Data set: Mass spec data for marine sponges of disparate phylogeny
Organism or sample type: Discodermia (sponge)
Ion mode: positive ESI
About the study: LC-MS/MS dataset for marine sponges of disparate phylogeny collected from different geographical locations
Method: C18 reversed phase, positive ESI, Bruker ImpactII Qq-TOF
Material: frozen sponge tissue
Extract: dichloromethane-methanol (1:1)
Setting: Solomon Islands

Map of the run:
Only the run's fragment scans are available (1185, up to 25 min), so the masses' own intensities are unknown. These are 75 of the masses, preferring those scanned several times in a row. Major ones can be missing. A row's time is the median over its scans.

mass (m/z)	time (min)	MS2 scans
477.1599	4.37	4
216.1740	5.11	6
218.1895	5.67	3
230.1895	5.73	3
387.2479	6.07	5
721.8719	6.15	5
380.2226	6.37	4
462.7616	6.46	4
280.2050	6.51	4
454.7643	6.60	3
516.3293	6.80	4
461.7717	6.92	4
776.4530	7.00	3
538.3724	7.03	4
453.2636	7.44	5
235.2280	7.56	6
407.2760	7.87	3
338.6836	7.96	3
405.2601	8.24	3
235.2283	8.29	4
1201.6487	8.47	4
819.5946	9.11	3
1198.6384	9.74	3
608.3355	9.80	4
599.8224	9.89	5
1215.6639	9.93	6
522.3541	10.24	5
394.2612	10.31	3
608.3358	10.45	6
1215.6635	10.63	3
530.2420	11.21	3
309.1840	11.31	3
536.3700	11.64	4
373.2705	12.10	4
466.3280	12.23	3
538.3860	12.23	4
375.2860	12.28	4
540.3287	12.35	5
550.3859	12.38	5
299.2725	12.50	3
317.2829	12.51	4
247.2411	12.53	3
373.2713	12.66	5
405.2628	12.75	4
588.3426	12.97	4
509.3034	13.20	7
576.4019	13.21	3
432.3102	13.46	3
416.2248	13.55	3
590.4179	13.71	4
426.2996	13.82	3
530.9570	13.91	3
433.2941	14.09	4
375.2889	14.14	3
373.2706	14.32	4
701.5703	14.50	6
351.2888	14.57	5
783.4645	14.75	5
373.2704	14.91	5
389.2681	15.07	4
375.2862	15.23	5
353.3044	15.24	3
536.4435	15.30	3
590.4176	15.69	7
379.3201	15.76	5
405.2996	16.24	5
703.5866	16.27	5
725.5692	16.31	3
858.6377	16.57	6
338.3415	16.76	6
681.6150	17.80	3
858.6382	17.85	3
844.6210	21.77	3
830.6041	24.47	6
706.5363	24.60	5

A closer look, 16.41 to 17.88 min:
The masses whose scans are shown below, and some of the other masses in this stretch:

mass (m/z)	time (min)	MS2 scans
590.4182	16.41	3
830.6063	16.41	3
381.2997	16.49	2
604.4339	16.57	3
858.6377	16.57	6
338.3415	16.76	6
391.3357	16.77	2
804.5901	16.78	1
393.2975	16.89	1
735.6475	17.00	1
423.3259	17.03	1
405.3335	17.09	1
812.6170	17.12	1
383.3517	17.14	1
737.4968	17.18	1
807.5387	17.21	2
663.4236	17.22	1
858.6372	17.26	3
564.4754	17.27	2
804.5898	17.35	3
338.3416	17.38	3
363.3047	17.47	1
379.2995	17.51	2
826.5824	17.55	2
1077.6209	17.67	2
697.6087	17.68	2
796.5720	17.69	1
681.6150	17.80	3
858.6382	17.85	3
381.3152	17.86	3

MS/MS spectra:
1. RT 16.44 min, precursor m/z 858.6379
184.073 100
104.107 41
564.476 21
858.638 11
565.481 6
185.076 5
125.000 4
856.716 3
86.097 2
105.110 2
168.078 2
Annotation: Level 4: C51H89NO7P+.
Annotated peaks:
  858.638 = C51H89NO7P+ precursor
  564.476 = C38H62NO2+
  184.073 = C5H15NO4P+
  104.107 = C5H14NO+

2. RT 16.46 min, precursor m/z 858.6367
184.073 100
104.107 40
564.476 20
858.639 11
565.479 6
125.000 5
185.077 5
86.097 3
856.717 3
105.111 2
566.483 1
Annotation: Precursor ion composition C51H89NO7P+; no structure assigned.
Annotated peaks:
  858.639 = C51H89NO7P+ precursor
  564.476 = C38H62NO2+
  184.073 = C5H15NO4P+
  125.000 = C2H6O4P+
  104.107 = C5H14NO+

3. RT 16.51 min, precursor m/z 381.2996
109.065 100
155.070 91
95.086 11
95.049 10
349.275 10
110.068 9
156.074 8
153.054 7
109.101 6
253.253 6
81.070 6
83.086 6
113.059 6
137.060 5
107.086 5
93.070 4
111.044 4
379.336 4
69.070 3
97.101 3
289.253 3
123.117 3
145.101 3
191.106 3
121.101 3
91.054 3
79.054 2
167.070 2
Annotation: Ion C23H41O4+, likely [M+H]+ of C23H40O4; structure open.
Annotated peaks:
  155.070 = C8H11O3+
  153.054 = C8H9O3+
  137.060 = C8H9O2+
  113.059 = C6H9O2+
  109.101 = C8H13+
  109.065 = C7H9O+
  107.086 = C8H11+
  95.086 = C7H11+
  95.049 = C6H7O+
  93.070 = C7H9+
  83.086 = C6H11+
  81.070 = C6H9+

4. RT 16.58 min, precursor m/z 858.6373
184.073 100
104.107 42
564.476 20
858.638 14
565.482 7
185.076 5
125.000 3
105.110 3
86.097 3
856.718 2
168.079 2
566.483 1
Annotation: The ion is best explained as C51H89NO7P+.
Annotated peaks:
  858.638 = C51H89NO7P+ precursor
  564.476 = C38H62NO2+
  184.073 = C5H15NO4P+
  104.107 = C5H14NO+

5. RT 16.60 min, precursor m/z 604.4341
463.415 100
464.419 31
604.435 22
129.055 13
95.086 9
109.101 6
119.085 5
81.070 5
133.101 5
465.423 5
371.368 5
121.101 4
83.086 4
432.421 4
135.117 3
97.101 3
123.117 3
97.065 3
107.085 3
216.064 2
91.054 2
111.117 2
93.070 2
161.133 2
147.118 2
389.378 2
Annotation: Best ion formula, uncertain: C32H63NO7P+.

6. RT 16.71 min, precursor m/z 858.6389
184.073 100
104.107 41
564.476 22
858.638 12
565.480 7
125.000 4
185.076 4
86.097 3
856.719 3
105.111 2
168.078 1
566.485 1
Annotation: Formula only (level 4): ion C51H89NO7P+; adduct uncertain.
Annotated peaks:
  858.638 = C51H89NO7P+ precursor
  564.476 = C38H62NO2+
  184.073 = C5H15NO4P+
  125.000 = C2H6O4P+
  104.107 = C5H14NO+

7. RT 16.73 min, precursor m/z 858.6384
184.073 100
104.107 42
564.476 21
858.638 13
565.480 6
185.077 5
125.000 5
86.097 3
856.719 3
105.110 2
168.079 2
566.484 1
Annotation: Level 4: C51H89NO7P+.
Annotated peaks:
  858.638 = C51H89NO7P+ precursor
  564.476 = C38H62NO2+
  184.073 = C5H15NO4P+
  125.000 = C2H6O4P+
  104.107 = C5H14NO+

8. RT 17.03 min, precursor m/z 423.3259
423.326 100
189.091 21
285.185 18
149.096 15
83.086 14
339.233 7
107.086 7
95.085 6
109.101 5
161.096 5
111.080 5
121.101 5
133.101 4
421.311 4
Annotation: Best ion formula, uncertain: C29H43O2+. The call may need more than this one scan.
Annotated peaks:
  423.326 = C29H43O2+ precursor
  285.185 = C19H25O2+ loss of C10H18
  189.091 = C12H13O2+
  161.096 = C11H13O+
  149.096 = C10H13O+
  133.101 = C10H13+
  121.101 = C9H13+
  111.080 = C7H11O+
  109.101 = C8H13+
  107.086 = C8H11+
  95.085 = C7H11+
  83.086 = C6H11+

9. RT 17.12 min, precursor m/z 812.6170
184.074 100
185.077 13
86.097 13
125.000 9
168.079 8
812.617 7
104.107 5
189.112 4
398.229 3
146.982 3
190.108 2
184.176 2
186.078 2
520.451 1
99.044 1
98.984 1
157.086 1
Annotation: Low-mass fragments fit 104.107 C5H14NO+, 86.097 C5H12N+. No formula scored well. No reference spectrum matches.

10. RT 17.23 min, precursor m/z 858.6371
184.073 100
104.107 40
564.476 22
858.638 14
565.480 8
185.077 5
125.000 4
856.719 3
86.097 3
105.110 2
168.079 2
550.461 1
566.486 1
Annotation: Formula only (level 4): ion C51H89NO7P+; adduct uncertain.
Annotated peaks:
  858.638 = C51H89NO7P+ precursor
  564.476 = C38H62NO2+
  184.073 = C5H15NO4P+
  125.000 = C2H6O4P+
  104.107 = C5H14NO+

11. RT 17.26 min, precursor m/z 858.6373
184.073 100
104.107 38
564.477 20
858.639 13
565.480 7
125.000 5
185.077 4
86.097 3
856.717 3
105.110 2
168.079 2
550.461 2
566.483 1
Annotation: Level 4: C51H89NO7P+.
Annotated peaks:
  858.639 = C51H89NO7P+ precursor
  564.477 = C38H62NO2+
  184.073 = C5H15NO4P+
  125.000 = C2H6O4P+
  104.107 = C5H14NO+

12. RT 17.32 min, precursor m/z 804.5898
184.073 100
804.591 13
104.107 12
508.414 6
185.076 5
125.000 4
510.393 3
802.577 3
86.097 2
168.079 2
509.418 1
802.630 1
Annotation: Precursor ion composition C47H83NO7P+; no structure assigned.
Annotated peaks:
  804.591 = C47H83NO7P+ precursor
  508.414 = C34H54NO2+
  184.073 = C5H15NO4P+
  104.107 = C5H14NO+

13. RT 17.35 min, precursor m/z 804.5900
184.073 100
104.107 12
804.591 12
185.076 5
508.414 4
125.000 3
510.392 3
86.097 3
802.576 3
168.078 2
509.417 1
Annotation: Precursor ion composition C47H83NO7P+; no structure assigned.
Annotated peaks:
  804.591 = C47H83NO7P+ precursor
  508.414 = C34H54NO2+
  184.073 = C5H15NO4P+
  104.107 = C5H14NO+

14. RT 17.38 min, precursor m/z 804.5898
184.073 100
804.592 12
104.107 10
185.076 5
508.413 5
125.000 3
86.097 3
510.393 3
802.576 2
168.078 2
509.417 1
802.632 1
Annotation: Precursor ion composition C47H83NO7P+; no structure assigned.
Annotated peaks:
  804.592 = C47H83NO7P+ precursor
  508.413 = C34H54NO2+
  184.073 = C5H15NO4P+
  104.107 = C5H14NO+

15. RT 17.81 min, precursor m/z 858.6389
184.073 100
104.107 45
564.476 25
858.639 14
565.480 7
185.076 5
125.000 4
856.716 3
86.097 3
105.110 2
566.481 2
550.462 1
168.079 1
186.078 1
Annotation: Precursor ion composition C51H89NO7P+; no structure assigned.
Annotated peaks:
  858.639 = C51H89NO7P+ precursor
  564.476 = C38H62NO2+
  184.073 = C5H15NO4P+
  125.000 = C2H6O4P+
  104.107 = C5H14NO+

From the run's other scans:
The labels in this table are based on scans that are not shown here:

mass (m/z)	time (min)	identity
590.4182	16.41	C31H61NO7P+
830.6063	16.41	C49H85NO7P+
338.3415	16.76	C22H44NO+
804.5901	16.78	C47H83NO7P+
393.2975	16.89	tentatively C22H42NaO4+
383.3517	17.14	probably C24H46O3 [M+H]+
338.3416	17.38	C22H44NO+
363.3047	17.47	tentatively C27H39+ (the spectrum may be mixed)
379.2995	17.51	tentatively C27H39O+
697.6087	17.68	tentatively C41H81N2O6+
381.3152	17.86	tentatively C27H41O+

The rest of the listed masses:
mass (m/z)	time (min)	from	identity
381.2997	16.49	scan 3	probably C23H40O4 [M+H]+
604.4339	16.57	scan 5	tentatively C32H63NO7P+
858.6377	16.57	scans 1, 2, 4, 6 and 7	C51H89NO7P+
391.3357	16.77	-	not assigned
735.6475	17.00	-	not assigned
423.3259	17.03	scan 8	tentatively C29H43O2+
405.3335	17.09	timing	probably [M+Na]+ of the molecule that gives 383.3517 (C24H46O3)
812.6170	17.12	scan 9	not assigned
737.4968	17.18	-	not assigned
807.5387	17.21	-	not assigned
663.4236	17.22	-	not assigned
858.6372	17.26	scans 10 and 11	C51H89NO7P+
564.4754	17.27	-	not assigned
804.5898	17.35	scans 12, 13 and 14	C47H83NO7P+
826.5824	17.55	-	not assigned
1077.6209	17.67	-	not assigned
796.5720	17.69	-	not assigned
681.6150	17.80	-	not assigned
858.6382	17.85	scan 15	C51H89NO7P+

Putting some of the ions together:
- At 17.14 min, 2 masses probably come from one molecule, C24H46O3: 383.3517 [M+H]+ and 405.3335 [M+Na]+.